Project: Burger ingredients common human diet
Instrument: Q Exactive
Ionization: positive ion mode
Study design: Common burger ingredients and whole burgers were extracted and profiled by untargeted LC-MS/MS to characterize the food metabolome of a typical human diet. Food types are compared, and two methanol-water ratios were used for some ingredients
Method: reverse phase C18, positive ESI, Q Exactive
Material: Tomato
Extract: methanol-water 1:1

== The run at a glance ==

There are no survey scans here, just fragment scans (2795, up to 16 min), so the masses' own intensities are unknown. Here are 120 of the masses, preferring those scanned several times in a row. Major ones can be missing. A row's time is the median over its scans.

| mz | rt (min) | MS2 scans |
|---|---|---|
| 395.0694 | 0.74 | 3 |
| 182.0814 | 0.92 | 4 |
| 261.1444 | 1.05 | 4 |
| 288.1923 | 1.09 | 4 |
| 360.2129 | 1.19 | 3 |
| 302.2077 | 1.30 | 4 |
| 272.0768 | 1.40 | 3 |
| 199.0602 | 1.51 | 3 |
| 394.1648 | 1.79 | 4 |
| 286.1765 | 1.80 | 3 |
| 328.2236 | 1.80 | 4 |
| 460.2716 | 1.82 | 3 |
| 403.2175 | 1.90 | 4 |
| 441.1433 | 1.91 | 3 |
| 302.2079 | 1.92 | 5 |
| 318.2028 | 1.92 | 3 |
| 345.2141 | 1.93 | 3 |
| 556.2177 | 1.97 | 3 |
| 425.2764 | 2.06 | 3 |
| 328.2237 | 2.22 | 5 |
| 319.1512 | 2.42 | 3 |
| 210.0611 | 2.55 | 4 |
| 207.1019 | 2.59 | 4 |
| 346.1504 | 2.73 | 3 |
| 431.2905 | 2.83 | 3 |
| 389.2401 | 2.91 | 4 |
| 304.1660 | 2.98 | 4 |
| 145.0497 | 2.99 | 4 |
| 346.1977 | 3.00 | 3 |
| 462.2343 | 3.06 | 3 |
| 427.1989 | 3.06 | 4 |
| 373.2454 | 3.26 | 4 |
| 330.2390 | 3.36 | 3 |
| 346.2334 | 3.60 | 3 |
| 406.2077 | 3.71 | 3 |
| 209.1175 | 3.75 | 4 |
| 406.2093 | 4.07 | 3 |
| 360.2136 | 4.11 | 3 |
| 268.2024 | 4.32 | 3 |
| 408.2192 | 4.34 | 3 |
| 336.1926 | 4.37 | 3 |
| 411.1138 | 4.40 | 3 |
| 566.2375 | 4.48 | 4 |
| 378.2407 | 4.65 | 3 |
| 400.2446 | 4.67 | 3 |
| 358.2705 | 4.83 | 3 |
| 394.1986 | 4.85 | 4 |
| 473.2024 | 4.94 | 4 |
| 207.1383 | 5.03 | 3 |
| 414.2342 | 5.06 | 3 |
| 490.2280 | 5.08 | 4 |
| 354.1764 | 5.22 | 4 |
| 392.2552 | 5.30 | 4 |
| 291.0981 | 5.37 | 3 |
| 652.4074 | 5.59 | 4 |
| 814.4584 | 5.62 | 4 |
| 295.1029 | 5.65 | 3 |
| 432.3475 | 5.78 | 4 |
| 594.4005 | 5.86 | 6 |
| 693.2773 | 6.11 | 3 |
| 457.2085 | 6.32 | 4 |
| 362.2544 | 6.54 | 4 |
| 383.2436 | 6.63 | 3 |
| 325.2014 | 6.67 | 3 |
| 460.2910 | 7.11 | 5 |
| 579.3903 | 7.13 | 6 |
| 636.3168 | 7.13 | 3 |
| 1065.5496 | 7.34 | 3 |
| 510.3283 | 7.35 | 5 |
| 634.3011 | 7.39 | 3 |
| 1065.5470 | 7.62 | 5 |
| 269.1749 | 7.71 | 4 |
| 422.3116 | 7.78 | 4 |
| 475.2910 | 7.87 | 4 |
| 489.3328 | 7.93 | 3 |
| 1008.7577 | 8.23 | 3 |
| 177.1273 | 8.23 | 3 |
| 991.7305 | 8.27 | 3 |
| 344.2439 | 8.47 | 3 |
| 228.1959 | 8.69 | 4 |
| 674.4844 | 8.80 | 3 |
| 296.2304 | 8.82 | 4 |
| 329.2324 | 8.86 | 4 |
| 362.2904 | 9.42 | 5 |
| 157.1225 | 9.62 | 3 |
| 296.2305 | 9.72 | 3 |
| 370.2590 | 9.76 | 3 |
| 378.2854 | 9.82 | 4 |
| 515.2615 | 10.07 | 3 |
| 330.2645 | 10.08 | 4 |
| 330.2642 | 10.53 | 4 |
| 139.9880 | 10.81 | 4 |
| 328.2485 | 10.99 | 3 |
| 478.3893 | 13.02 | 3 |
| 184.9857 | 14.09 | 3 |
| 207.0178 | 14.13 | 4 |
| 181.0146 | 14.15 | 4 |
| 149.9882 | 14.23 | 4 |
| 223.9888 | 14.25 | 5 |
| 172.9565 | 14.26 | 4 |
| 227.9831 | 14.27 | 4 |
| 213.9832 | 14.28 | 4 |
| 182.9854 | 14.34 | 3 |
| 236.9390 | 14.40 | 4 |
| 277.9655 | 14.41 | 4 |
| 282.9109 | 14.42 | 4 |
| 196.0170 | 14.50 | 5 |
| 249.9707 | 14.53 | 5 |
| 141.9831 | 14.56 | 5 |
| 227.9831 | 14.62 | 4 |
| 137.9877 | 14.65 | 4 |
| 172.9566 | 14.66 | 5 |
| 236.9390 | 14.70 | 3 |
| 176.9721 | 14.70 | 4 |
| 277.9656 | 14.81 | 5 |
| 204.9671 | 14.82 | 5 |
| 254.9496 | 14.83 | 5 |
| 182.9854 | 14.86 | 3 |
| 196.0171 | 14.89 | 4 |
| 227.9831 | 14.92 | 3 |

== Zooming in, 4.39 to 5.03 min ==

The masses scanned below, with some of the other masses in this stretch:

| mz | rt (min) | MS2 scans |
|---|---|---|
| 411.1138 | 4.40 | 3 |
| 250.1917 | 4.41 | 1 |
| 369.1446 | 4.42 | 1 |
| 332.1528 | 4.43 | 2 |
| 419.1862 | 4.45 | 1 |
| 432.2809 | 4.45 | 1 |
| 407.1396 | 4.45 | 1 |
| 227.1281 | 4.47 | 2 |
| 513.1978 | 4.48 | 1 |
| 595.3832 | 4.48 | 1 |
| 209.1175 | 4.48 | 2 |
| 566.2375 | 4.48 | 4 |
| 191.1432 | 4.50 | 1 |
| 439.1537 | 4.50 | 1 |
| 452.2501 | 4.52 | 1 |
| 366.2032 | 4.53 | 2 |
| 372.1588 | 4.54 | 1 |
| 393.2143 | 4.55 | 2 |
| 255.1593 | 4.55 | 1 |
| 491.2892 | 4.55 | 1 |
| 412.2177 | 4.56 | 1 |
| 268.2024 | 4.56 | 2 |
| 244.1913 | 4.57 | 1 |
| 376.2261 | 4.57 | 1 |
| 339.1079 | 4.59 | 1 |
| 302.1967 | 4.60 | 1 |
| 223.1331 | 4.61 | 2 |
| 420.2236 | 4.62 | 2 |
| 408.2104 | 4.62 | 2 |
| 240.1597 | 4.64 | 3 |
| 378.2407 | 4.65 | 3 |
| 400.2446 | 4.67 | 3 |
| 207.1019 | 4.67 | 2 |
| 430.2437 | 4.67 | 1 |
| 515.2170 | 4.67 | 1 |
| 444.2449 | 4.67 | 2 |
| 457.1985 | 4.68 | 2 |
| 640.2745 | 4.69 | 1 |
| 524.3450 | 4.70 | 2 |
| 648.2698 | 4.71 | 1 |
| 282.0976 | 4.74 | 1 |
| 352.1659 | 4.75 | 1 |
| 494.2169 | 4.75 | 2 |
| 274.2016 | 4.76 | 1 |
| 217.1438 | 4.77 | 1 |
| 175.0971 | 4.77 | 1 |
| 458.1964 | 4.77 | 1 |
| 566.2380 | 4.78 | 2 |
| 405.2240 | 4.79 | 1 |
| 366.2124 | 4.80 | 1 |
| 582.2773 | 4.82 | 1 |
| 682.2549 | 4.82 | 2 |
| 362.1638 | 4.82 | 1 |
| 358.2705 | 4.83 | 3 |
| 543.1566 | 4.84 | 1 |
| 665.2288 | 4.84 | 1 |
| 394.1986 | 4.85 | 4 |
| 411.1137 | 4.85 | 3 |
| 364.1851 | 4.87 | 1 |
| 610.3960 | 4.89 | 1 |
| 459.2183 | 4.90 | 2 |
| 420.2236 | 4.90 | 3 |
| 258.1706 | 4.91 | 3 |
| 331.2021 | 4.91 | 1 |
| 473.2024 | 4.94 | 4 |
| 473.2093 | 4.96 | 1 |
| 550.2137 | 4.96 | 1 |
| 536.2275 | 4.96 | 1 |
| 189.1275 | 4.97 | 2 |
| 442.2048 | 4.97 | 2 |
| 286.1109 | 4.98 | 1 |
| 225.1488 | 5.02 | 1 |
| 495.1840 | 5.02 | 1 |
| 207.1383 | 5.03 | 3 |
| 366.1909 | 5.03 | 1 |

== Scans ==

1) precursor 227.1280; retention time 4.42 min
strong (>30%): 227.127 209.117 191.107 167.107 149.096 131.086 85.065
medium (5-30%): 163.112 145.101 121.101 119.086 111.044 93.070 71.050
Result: [M+H]+ of C12H18O4. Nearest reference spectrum 12-hydroxyjasmonic acid, C(=O)(O)CC1CCC(=O)C1CC=CCCO; the fit is partial, so an isomer is as likely. Compound class: Fatty Acyls.
Peak formulas, by exact mass: m/z 71.050 C4H7O+; m/z 85.065 C5H9O+; m/z 93.070 C7H9+; m/z 111.044 C6H7O2+; m/z 119.086 C9H11+; m/z 131.086 C10H11+; m/z 145.101 C11H13+; m/z 149.096 C10H13O+ loss of C2H6O3; m/z 163.112 C11H15O+ loss of CH2O2 + H2O; m/z 167.107 C10H15O2+ loss of C2H4O2; m/z 191.107 C12H15O2+ loss of 2 H2O; m/z 209.117 C12H17O3+ loss of H2O; m/z 227.127 C12H19O4+ precursor

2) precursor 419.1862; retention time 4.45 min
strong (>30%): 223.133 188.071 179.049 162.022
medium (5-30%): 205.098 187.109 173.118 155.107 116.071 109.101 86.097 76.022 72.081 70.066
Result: Low-mass fragments fit 173.118 C9H17O3+, 155.107 C9H15O2+, 116.071 C5H10NO2+, 109.101 C8H13+, 86.097 C5H12N+, 72.081 C4H10N+, 70.066 C4H8N+.

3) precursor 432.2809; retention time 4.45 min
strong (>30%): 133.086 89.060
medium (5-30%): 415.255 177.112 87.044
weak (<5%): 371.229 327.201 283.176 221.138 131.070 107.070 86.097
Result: [M+NH4]+ of C18H38O10, probably Nonaethylene glycol, OCCOCCOCCOCCOCCOCCOCCOCCOCCO. Confidence 0.88. Likely class: Organooxygen compounds.
Peak formulas, by exact mass: m/z 87.044 C4H7O2+; m/z 89.060 C4H9O2+; m/z 133.086 C6H13O3+; m/z 177.112 C8H17O4+; m/z 415.255 C18H39O10+ loss of NH3
Possible structures for C18H38O10 [M+NH4]+ (probability): 0.88 Nonaethylene glycol, OCCOCCOCCOCCOCCOCCOCCOCCOCCO; 0.12 something else

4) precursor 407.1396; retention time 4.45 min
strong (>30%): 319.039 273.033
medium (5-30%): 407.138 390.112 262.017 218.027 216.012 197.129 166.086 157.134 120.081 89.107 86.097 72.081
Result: Ion C18H23N4O5S+, likely [M+H]+ of C18H22N4O5S; structure open. Confidence 0.84. Likely class: Carboxylic acids and derivatives.
Peak formulas, by exact mass: m/z 72.081 C4H10N+; m/z 86.097 C5H12N+; m/z 89.107 C4H13N2+; m/z 120.081 C8H10N+; m/z 157.134 C8H17N2O+; m/z 166.086 C9H12NO2+; m/z 197.129 C10H17N2O2+; m/z 216.012 C11H6NO2S+; m/z 218.027 C11H8NO2S+; m/z 262.017 C12H8NO4S+; m/z 273.033 C13H9N2O3S+; m/z 319.039 C14H11N2O5S+ loss of C4H12N2; m/z 390.112 C18H20N3O5S+ loss of NH3; m/z 407.138 C18H23N4O5S+ precursor

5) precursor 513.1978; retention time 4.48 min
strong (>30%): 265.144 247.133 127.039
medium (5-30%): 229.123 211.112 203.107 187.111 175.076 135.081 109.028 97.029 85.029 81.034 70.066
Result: Low-mass fragments fit 135.081 C9H11O+, 127.039 C6H7O3+, 109.028 C6H5O2+, 97.029 C5H5O2+, 85.029 C4H5O2+, 81.034 C5H5O+, 70.066 C4H8N+.

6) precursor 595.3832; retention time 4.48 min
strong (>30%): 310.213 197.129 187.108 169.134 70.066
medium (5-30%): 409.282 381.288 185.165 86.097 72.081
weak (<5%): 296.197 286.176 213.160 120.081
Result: Ion C29H51N6O7+, likely [M+H]+ of C29H50N6O7; structure open. Confidence 0.88. Likely class: Polypeptides.
Peak formulas, by exact mass: m/z 70.066 C4H8N+; m/z 72.081 C4H10N+; m/z 86.097 C5H12N+; m/z 169.134 C9H17N2O+; m/z 185.165 C10H21N2O+; m/z 187.108 C8H15N2O3+; m/z 197.129 C10H17N2O2+; m/z 310.213 C16H28N3O3+; m/z 409.282 C21H37N4O4+
Possible structures for C29H50N6O7 [M+H]+ (probability): 0.05 CC(C)CC(NC(=O)C(NC(=O)C1CCCN1)C(C)C)C(=O)NC(C(=O)N1CCCC1C(=O)NC(C)C(=O)O)C(C)C (in silico); 0.05 CCC(C)C(NC(=O)C(NC(=O)C1CCCN1)C(C)C)C(=O)NC(C(=O)NC(C)C(=O)N1CCCC1C(=O)O)C(C)C (in silico); 0.90 something else

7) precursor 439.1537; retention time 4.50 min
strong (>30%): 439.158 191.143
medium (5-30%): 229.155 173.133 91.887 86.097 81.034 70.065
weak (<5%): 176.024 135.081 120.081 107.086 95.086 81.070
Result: Tentative formulas, best first: C20H27N2O7S+, score 0.44; C22H24N4O4P+, score 0.09. Low-mass fragments fit 173.133 C13H17+, 135.081 C9H11O+, 120.081 C8H10N+, 107.086 C8H11+, 95.086 C7H11+, 86.097 C5H12N+, 81.070 C6H9+, 81.034 C5H5O+, 70.065 C4H8N+.

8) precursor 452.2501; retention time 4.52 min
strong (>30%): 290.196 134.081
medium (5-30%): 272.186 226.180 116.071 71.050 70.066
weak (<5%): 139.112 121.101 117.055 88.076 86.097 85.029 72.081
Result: Best ion formula, uncertain: C20H38NO10+. This spectrum alone may not be enough to confirm it. Confidence 0.54.
Peak formulas, by exact mass: m/z 71.050 C4H7O+; m/z 226.180 C13H24NO2+; m/z 272.186 C14H26NO4+; m/z 290.196 C14H28NO5+

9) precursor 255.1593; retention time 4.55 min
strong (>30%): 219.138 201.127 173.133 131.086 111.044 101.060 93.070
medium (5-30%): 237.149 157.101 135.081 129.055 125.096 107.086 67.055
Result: Ion formula C14H23O4+; adduct and structure open. Confidence 0.99.
Peak formulas, by exact mass: m/z 67.055 C5H7+; m/z 93.070 C7H9+; m/z 101.060 C5H9O2+; m/z 107.086 C8H11+; m/z 111.044 C6H7O2+; m/z 125.096 C8H13O+; m/z 129.055 C6H9O3+; m/z 131.086 C10H11+; m/z 135.081 C9H11O+; m/z 157.101 C12H13+; m/z 173.133 C13H17+; m/z 201.127 C14H17O+ loss of 3 H2O; m/z 219.138 C14H19O2+ loss of 2 H2O; m/z 237.149 C14H21O3+ loss of H2O

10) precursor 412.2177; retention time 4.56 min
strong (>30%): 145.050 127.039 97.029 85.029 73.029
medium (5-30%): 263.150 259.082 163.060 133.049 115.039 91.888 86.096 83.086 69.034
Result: [M+NH4]+ of C17H30O10: 3-Hexenylvicianoside, CCC=CCCOC1OC(COC2OCC(O)C(O)C2O)C(O)C(O)C1O, or an isomer much like it. Confidence 0.92. Likely class: Fatty Acyls.
Peak formulas, by exact mass: m/z 69.034 C4H5O+; m/z 73.029 C3H5O2+; m/z 83.086 C6H11+; m/z 85.029 C4H5O2+; m/z 97.029 C5H5O2+; m/z 115.039 C5H7O3+; m/z 127.039 C6H7O3+; m/z 133.049 C5H9O4+; m/z 145.050 C6H9O4+; m/z 163.060 C6H11O5+
Possible structures for C17H30O10 [M+NH4]+ (probability): 0.20 3-Hexenylvicianoside, CCC=CCCOC1OC(COC2OCC(O)C(O)C2O)C(O)C(O)C1O; 0.80 something else

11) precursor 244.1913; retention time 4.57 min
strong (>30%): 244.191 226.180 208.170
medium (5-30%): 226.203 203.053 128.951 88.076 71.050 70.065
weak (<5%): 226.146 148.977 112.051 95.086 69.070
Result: Ion C13H26NO3+, likely [M+H]+ of C13H25NO3; structure open. Confidence 0.94.
Peak formulas, by exact mass: m/z 70.065 C4H8N+; m/z 71.050 C4H7O+; m/z 88.076 C4H10NO+; m/z 208.170 C13H22NO+ loss of 2 H2O; m/z 226.180 C13H24NO2+ loss of H2O; m/z 244.191 C13H26NO3+ precursor

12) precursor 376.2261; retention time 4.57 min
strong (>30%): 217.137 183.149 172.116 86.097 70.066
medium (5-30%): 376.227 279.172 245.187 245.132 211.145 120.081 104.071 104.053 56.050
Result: Tentative formulas, best first: C17H34N3O4S+, score 0.20. Low-mass fragments fit 120.081 C8H10N+, 104.071 C4H10NO2+, 86.097 C5H12N+, 70.066 C4H8N+, 56.050 C3H6N+.

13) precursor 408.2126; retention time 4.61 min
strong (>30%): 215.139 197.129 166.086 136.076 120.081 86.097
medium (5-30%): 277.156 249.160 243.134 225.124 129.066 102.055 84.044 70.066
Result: Tentatively Glu-Ile-Phe, CCC(C)C(NC(=O)C(N)CCC(=O)O)C(=O)NC(Cc1ccccc1)C(=O)O or a related isomer (C20H29N3O6, [M+H]+). Confidence 0.53. Likely class: Polypeptides.
Peak formulas, by exact mass: m/z 70.066 C4H8N+; m/z 84.044 C4H6NO+; m/z 86.097 C5H12N+; m/z 102.055 C4H8NO2+; m/z 120.081 C8H10N+; m/z 129.066 C5H9N2O2+; m/z 136.076 C8H10NO+; m/z 166.086 C9H12NO2+; m/z 197.129 C10H17N2O2+; m/z 215.139 C10H19N2O3+; m/z 225.124 C11H17N2O3+; m/z 243.134 C11H19N2O4+; m/z 249.160 C14H21N2O2+; m/z 277.156 C15H21N2O3+

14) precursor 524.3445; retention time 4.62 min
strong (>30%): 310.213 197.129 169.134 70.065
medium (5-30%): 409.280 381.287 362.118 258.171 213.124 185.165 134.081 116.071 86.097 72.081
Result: Tentatively CC(C)CC(NC(=O)C(N)C(C)C)C(=O)N1CCCC1C(=O)NC(C(=O)N1CCCC1C(=O)O)C(C)C or a related isomer (C26H45N5O6, [M+H]+). Confidence 0.58. Likely class: Polypeptides.
Peak formulas, by exact mass: m/z 70.065 C4H8N+; m/z 72.081 C4H10N+; m/z 86.097 C5H12N+; m/z 116.071 C5H10NO2+; m/z 134.081 C5H12NO3+; m/z 169.134 C9H17N2O+; m/z 185.165 C10H21N2O+; m/z 197.129 C10H17N2O2+; m/z 213.124 C10H17N2O3+; m/z 258.171 C13H24NO4+; m/z 310.213 C16H28N3O3+; m/z 381.287 C20H37N4O3+; m/z 409.280 C21H37N4O4+

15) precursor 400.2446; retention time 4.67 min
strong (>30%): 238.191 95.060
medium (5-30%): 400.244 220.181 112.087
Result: Ion C19H34N3O6+, likely [M+H]+ of C19H33N3O6; structure open. Confidence 0.93.
Peak formulas, by exact mass: m/z 95.060 C5H7N2+; m/z 112.087 C5H10N3+; m/z 220.181 C13H22N3+; m/z 238.191 C13H24N3O+; m/z 400.244 C19H34N3O6+ precursor
Possible structures for C19H33N3O6 [M+H]+ (probability): 0.18 CCCCCCCC(=O)NCCc1cncn1C1OC(CO)C(O)C(O)C1O (in silico); 0.82 something else

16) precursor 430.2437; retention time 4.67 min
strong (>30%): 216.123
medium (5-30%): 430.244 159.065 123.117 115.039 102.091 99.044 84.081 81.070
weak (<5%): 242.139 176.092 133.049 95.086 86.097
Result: Ion formula C21H36NO8+; adduct and structure open. Confidence 0.99. Likely class: Carboxylic acids and derivatives.
Peak formulas, by exact mass: m/z 81.070 C6H9+; m/z 84.081 C5H10N+; m/z 99.044 C5H7O2+; m/z 102.091 C5H12NO+; m/z 115.039 C5H7O3+; m/z 123.117 C9H15+; m/z 159.065 C7H11O4+; m/z 176.092 C7H14NO4+; m/z 216.123 C10H18NO4+; m/z 430.244 C21H36NO8+ precursor

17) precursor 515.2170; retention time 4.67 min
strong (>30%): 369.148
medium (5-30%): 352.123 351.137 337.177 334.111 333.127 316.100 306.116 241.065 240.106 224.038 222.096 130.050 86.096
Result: Tentative formulas, best first: C22H35N4O8S+, score 0.08. Low-mass fragments fit 130.050 C5H8NO3+, 86.096 C5H12N+.

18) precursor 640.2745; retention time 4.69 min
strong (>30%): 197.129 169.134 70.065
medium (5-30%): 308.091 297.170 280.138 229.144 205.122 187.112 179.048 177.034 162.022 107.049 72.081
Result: Low-mass fragments fit 169.134 C9H17N2O+, 107.049 C7H7O+, 72.081 C4H10N+, 70.065 C4H8N+.

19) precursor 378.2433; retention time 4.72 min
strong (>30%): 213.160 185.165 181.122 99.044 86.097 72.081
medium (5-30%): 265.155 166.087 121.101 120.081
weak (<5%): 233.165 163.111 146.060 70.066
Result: Low-mass fragments fit 121.101 C9H13+, 120.081 C8H10N+, 99.044 C5H7O2+, 86.097 C5H12N+, 72.081 C4H10N+.

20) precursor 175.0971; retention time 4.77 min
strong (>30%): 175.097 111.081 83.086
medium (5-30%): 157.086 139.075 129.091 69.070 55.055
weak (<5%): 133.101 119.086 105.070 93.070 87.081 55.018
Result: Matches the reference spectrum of Suberic acid. Formula C8H14O4, ion [M+H]+, structure O=C(O)CCCCCCC(=O)O. Compound class: Lipids and lipid-like molecules / Fatty Acyls.
Peak formulas, by exact mass: m/z 55.018 C3H3O+; m/z 55.055 C4H7+; m/z 69.070 C5H9+; m/z 83.086 C6H11+ loss of C2H4O4; m/z 87.081 C5H11O+ loss of C3H4O3; m/z 93.070 C7H9+; m/z 111.081 C7H11O+ loss of CH2O2 + H2O; m/z 129.091 C7H13O2+ loss of CH2O2; m/z 139.075 C8H11O2+ loss of 2 H2O; m/z 157.086 C8H13O3+ loss of H2O; m/z 175.097 C8H15O4+ precursor

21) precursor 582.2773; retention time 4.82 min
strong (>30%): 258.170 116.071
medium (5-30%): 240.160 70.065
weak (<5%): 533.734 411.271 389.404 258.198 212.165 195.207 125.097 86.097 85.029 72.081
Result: Tentative formulas, best first: C25H44NO14+, score 0.67. Under C25H44NO14+: fragment formulas: 258.170 C13H24NO4+, 240.160 C13H22NO3+, 212.165 C12H22NO2+, 85.029 C4H5O2+. Mass differences fit C12H20O10 to 258.170.

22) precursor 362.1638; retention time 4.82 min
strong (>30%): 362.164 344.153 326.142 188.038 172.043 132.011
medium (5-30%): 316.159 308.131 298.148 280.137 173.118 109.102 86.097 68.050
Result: Ion C16H28NO6S+, likely [M+H]+ of C16H27NO6S; structure open. Confidence 0.82.
Peak formulas, by exact mass: m/z 68.050 C4H6N+; m/z 86.097 C5H12N+; m/z 109.102 C8H13+; m/z 132.011 C4H6NO2S+; m/z 172.043 C7H10NO2S+; m/z 173.118 C9H17O3+; m/z 188.038 C7H10NO3S+; m/z 280.137 C15H22NO2S+; m/z 298.148 C15H24NO3S+ loss of CH2O2 + H2O; m/z 308.131 C16H22NO3S+ loss of 3 H2O; m/z 326.142 C16H24NO4S+ loss of 2 H2O; m/z 344.153 C16H26NO5S+ loss of H2O; m/z 362.164 C16H28NO6S+ precursor

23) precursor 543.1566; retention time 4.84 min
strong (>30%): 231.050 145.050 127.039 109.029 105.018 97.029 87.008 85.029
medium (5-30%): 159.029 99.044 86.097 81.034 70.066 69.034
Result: Low-mass fragments fit 159.029 C6H7O5+, 145.050 C6H9O4+, 127.039 C6H7O3+, 109.029 C6H5O2+, 105.018 C3H5O4+, 99.044 C5H7O2+, 97.029 C5H5O2+, 87.008 C3H3O3+, 86.097 C5H12N+, 85.029 C4H5O2+, 81.034 C5H5O+, 70.066 C4H8N+, 69.034 C4H5O+.

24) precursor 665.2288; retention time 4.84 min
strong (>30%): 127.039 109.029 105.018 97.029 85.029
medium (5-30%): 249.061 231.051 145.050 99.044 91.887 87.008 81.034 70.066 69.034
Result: Ion C28H41O18+, likely [M+H]+ of C28H40O18; structure open. Confidence 0.74.
Peak formulas, by exact mass: m/z 69.034 C4H5O+; m/z 81.034 C5H5O+; m/z 85.029 C4H5O2+; m/z 87.008 C3H3O3+; m/z 97.029 C5H5O2+; m/z 99.044 C5H7O2+; m/z 105.018 C3H5O4+; m/z 109.029 C6H5O2+; m/z 127.039 C6H7O3+; m/z 145.050 C6H9O4+; m/z 231.051 C9H11O7+; m/z 249.061 C9H13O8+

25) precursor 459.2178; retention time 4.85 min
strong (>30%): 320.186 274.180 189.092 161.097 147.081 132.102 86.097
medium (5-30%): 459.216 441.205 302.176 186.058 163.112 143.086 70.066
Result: Best ion formula, uncertain: C21H35N2O7S+. Confidence 0.59.
Peak formulas, by exact mass: m/z 70.066 C4H8N+; m/z 86.097 C5H12N+; m/z 132.102 C6H14NO2+; m/z 143.086 C11H11+; m/z 147.081 C10H11O+; m/z 161.097 C11H13O+; m/z 163.112 C11H15O+; m/z 186.058 C8H12NO2S+; m/z 189.092 C12H13O2+; m/z 274.180 C17H24NO2+; m/z 302.176 C18H24NO3+; m/z 320.186 C18H26NO4+; m/z 441.205 C21H33N2O6S+ loss of H2O; m/z 459.216 C21H35N2O7S+ precursor

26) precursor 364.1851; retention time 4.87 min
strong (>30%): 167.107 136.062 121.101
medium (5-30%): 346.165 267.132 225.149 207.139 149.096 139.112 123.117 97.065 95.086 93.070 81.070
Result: Best ion formula, uncertain: C16H27N3NaO5+. Another ion of the same compound would help confirm this. Confidence 0.84.
Peak formulas, by exact mass: m/z 81.070 C6H9+; m/z 93.070 C7H9+; m/z 95.086 C7H11+; m/z 97.065 C6H9O+; m/z 121.101 C9H13+; m/z 123.117 C9H15+; m/z 139.112 C9H15O+; m/z 149.096 C10H13O+; m/z 167.107 C10H15O2+; m/z 207.139 C13H19O2+; m/z 225.149 C13H21O3+; m/z 267.132 C11H20N2NaO4+ loss of C5H7NO

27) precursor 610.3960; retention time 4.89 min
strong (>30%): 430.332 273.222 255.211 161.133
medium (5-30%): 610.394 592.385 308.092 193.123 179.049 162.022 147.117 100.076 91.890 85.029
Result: Ion C33H56NO9+, likely [M+H]+ of C33H55NO9; structure open. Confidence 0.84. Likely class: Steroids and steroid derivatives.
Peak formulas, by exact mass: m/z 85.029 C4H5O2+; m/z 100.076 C5H10NO+; m/z 147.117 C11H15+; m/z 161.133 C12H17+; m/z 179.049 C13H7O+; m/z 193.123 C12H17O2+; m/z 255.211 C19H27+; m/z 273.222 C19H29O+; m/z 308.092 C18H14NO4+; m/z 430.332 C27H44NO3+; m/z 592.385 C33H54NO8+ loss of H2O; m/z 610.394 C33H56NO9+ precursor
Possible structures for C33H55NO9 [M+H]+ (probability): 0.05 CC1C2C(CC3C4CCC5CC(OC6OC(CO)C(O)C(O)C6O)CCC5(C)C4CCC32C)OC12NCC(CO)CC2O (in silico); 0.05 CC1C2C(CC3C4CCC5CC(O)CCC5(C)C4CCC32C)OC12NCC(CO)CC2OC1OC(CO)C(O)C(O)C1O (in silico); 0.90 something else

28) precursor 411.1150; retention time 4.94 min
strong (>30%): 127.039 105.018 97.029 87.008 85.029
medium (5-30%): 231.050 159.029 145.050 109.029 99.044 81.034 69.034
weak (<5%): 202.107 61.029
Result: Best ion formula, uncertain: C15H23O13+. Confidence 0.80.
Peak formulas, by exact mass: m/z 69.034 C4H5O+; m/z 81.034 C5H5O+; m/z 85.029 C4H5O2+; m/z 87.008 C3H3O3+; m/z 97.029 C5H5O2+; m/z 99.044 C5H7O2+; m/z 105.018 C3H5O4+; m/z 109.029 C6H5O2+; m/z 127.039 C6H7O3+; m/z 145.050 C6H9O4+; m/z 159.029 C6H7O5+; m/z 231.050 C9H11O7+
Possible structures for C15H24O14 [M+H-H2O]+ (probability): 0.11 O=C(O)CC(=O)OCC1OC(OC2C(CO)OC(O)C(O)C2O)C(O)C(O)C1O (in silico); 0.06 O=C(O)CC(=O)OCC1OC(OCC2OC(O)C(O)C(O)C2O)C(O)C(O)C1O (in silico); 0.83 something else

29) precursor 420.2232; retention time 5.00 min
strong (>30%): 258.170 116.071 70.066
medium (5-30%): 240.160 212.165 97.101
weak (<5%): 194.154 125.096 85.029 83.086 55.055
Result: Ion formula C19H34NO9+; adduct and structure open. Confidence 1.00. Likely class: Fatty Acyls.
Peak formulas, by exact mass: m/z 70.066 C4H8N+; m/z 97.101 C7H13+; m/z 116.071 C5H10NO2+; m/z 212.165 C12H22NO2+; m/z 240.160 C13H22NO3+; m/z 258.170 C13H24NO4+

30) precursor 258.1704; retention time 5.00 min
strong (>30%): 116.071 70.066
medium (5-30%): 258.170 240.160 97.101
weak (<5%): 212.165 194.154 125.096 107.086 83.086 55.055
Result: Ion formula C13H24NO4+; adduct and structure open. Confidence 1.00. Likely class: Carboxylic acids and derivatives.
Peak formulas, by exact mass: m/z 70.066 C4H8N+; m/z 97.101 C7H13+; m/z 116.071 C5H10NO2+; m/z 125.096 C8H13O+; m/z 212.165 C12H22NO2+ loss of CH2O2; m/z 240.160 C13H22NO3+ loss of H2O; m/z 258.170 C13H24NO4+ precursor

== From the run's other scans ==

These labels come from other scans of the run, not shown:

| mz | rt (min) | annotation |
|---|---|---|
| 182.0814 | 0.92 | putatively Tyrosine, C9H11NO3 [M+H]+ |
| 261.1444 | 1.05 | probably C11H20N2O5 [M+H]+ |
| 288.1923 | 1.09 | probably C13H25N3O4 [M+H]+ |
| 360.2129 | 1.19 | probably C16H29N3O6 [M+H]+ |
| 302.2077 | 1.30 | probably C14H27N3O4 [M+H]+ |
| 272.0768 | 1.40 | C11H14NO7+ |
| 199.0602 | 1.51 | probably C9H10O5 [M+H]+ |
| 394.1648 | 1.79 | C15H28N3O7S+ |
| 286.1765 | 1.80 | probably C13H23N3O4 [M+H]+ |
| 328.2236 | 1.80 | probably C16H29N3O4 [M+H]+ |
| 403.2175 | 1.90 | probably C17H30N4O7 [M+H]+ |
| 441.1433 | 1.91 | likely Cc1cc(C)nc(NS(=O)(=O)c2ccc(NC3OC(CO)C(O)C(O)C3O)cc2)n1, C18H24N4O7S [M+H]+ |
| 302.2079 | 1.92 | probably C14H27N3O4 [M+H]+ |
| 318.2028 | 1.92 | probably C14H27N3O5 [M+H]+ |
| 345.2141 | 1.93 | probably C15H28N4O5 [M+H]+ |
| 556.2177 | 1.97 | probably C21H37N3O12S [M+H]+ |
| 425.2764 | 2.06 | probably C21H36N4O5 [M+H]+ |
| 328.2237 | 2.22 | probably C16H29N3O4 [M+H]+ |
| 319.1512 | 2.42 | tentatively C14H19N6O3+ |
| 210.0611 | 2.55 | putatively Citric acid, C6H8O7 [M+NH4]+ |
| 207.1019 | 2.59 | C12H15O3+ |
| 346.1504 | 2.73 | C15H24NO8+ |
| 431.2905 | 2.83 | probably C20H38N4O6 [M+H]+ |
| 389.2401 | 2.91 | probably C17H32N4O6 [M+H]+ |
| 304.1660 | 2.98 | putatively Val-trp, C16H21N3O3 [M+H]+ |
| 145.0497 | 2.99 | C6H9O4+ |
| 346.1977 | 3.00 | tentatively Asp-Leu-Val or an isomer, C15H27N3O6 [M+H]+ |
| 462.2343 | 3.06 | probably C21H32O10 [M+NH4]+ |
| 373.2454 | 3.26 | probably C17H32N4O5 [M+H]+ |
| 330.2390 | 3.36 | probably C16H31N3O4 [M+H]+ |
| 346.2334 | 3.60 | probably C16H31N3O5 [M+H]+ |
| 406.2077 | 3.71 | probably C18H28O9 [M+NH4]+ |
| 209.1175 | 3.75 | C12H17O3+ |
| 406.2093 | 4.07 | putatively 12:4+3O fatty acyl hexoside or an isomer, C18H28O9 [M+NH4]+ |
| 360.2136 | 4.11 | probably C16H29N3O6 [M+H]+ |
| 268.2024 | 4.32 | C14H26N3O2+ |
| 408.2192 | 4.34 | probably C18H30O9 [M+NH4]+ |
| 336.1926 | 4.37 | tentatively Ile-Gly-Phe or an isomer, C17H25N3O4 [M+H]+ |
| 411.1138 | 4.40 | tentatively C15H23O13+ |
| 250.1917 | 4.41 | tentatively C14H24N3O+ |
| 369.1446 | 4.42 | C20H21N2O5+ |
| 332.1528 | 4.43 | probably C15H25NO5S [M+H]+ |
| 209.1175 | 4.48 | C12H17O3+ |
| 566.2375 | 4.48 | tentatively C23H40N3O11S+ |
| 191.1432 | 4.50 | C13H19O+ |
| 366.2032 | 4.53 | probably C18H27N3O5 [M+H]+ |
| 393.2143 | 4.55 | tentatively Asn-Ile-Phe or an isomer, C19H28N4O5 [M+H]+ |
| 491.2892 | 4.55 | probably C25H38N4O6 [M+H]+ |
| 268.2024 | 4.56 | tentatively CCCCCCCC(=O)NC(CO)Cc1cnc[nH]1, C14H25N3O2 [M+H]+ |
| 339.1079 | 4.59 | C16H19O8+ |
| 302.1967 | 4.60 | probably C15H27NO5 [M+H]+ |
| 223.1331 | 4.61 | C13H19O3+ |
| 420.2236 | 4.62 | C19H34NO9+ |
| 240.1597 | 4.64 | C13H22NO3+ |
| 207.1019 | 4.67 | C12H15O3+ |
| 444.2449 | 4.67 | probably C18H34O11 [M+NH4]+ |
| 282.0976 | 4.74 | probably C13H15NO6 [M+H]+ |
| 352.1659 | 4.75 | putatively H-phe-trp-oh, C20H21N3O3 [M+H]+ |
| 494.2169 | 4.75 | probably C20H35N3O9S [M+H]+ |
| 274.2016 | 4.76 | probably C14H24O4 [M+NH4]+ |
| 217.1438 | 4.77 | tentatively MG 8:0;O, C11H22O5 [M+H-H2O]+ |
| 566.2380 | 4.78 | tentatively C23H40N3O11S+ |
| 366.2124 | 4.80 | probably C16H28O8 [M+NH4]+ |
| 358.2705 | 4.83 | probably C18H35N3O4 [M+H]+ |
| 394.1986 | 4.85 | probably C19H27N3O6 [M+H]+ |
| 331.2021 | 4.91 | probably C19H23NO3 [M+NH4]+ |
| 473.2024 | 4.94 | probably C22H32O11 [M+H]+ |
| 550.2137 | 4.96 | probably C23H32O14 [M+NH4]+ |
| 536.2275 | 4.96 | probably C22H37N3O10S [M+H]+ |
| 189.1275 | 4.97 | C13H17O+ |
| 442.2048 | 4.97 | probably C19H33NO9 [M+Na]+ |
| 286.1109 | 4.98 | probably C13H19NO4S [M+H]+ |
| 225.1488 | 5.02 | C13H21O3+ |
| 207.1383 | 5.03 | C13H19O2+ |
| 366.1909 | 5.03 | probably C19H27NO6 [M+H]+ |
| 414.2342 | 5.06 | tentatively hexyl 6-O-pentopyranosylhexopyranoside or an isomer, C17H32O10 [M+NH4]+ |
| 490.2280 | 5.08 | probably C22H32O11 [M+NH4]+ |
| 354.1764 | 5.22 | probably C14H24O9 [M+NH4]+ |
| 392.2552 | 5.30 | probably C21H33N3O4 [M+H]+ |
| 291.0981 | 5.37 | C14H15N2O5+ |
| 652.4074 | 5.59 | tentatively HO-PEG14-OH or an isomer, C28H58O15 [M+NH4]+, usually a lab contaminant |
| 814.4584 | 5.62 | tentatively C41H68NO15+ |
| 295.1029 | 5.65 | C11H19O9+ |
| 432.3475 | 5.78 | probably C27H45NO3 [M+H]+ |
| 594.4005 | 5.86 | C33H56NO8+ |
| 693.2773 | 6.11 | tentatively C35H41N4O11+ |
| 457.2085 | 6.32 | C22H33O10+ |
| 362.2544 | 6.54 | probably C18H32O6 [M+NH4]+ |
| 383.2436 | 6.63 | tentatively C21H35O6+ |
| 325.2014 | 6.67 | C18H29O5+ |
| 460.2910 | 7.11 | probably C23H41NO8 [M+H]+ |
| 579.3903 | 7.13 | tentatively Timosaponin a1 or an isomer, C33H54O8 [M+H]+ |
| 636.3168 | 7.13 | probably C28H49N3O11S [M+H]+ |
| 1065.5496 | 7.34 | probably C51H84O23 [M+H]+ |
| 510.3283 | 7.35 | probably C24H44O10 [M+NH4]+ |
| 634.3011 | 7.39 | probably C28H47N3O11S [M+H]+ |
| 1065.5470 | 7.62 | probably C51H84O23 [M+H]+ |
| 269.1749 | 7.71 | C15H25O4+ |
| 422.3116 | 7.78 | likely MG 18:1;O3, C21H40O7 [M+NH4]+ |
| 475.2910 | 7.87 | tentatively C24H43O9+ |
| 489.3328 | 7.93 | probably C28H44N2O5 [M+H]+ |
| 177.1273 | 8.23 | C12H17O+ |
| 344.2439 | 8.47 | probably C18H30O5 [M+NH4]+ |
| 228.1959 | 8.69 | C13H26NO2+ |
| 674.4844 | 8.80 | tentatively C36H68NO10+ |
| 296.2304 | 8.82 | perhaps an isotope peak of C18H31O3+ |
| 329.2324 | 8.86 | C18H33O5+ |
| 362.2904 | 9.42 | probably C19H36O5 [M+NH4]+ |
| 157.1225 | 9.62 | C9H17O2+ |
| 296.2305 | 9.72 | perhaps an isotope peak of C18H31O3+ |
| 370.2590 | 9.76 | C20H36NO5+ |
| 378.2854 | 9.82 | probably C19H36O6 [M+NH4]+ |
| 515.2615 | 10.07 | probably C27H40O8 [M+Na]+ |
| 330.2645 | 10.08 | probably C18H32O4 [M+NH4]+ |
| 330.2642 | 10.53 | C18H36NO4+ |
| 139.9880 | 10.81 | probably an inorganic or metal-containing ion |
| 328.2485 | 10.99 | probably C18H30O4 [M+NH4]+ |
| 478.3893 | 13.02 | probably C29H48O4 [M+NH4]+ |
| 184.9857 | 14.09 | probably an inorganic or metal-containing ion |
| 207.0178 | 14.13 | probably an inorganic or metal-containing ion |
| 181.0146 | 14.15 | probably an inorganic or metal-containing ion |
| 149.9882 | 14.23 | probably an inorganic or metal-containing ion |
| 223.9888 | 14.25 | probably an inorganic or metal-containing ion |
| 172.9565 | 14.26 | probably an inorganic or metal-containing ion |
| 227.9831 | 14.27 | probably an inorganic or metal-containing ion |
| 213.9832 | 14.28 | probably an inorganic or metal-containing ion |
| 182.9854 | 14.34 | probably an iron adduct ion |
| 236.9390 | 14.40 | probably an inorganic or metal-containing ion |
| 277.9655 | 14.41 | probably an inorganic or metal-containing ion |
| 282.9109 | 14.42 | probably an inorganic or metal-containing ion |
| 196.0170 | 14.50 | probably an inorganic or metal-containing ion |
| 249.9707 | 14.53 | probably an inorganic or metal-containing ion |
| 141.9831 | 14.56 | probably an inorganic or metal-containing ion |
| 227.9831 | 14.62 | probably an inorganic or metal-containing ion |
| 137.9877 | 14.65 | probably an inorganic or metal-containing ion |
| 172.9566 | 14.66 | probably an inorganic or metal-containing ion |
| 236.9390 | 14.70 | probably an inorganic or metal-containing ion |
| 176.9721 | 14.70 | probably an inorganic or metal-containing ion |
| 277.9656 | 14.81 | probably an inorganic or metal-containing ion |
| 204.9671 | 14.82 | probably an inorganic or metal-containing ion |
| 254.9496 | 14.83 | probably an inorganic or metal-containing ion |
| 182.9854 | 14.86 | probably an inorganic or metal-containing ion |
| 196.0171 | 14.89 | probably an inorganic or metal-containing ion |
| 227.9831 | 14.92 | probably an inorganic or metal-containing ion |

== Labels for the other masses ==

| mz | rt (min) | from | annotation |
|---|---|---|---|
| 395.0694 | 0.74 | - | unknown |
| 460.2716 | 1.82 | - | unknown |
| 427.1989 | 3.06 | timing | probably [M+H-H2O]+ of the molecule that gives 462.2343 (C21H32O10) |
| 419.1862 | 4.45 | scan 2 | unknown |
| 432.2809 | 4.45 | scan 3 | likely Nonaethylene glycol, C18H38O10 [M+NH4]+, usually a lab contaminant |
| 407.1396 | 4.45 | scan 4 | probably C18H22N4O5S [M+H]+ |
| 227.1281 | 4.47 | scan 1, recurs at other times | tentatively 12-hydroxyjasmonic acid or an isomer, C12H18O4 [M+H]+ (perhaps background, or a peak's tail) |
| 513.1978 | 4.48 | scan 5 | unknown |
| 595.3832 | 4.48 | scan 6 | probably C29H50N6O7 [M+H]+ |
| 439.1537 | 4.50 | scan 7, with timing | probably [M+2Na-H]+ of the molecule that gives 412.2177 (3-Hexenylvicianoside or an isomer) |
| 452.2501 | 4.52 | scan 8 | tentatively C20H38NO10+ |
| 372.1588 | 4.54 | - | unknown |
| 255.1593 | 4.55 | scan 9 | C14H23O4+ |
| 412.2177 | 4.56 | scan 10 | 3-Hexenylvicianoside or an isomer, C17H30O10 [M+NH4]+ |
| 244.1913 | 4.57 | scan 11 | probably C13H25NO3 [M+H]+ |
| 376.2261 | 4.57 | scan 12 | unknown |
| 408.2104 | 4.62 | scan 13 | tentatively Glu-Ile-Phe or an isomer, C20H29N3O6 [M+H]+ |
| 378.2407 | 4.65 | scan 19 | unknown |
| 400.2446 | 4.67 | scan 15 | probably C19H33N3O6 [M+H]+ |
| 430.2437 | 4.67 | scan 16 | C21H36NO8+ |
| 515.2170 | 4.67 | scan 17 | unknown |
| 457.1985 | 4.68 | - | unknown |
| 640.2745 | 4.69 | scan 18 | unknown |
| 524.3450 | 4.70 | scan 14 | tentatively CC(C)CC(NC(=O)C(N)C(C)C)C(=O)N1CCCC1C(=O)NC(C(=O)N1CCCC1C(=O)O)C(C)C or an isomer, C26H45N5O6 [M+H]+ |
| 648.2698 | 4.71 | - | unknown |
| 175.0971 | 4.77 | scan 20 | putatively Suberic acid, C8H14O4 [M+H]+ |
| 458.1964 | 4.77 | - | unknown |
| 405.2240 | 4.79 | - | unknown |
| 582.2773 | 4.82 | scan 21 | unknown |
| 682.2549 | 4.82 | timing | probably [M+NH4]+ of the molecule that gives 665.2288 (C28H40O18) |
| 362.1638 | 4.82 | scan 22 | probably C16H27NO6S [M+H]+ |
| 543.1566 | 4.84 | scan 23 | unknown |
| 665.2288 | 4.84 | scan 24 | probably C28H40O18 [M+H]+ |
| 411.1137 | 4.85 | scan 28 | tentatively C15H23O13+ |
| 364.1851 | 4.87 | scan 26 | tentatively C16H27N3NaO5+ |
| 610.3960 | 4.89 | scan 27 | probably C33H55NO9 [M+H]+ |
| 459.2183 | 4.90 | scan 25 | tentatively C21H35N2O7S+ |
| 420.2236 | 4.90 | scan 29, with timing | probably [M+H]+ of the molecule that gives 442.2048 (C19H33NO9) |
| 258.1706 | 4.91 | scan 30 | C13H24NO4+ |
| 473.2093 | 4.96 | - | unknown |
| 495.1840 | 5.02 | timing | probably [M+Na]+ of the molecule that gives 473.2024 (C22H32O11) |
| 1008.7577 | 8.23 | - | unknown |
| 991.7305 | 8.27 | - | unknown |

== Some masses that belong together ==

- At 3.06 min, 2 masses probably come from one molecule, C21H32O10: 462.2343 [M+NH4]+ and 427.1989 [M+H-H2O]+.
- At 4.56 min, 2 masses probably come from one molecule, 3-Hexenylvicianoside or an isomer (C17H30O10): 412.2177 [M+NH4]+ and 439.1537 [M+2Na-H]+.
- At 4.84 min, 2 masses probably come from one molecule, C28H40O18: 665.2288 [M+H]+ and 682.2549 [M+NH4]+.
- At 4.94 min, 2 masses probably come from one molecule, C22H32O11: 473.2024 [M+H]+ and 495.1840 [M+Na]+.
- At 4.97 min, 2 masses probably come from one molecule, C19H33NO9: 442.2048 [M+Na]+ and 420.2236 [M+H]+.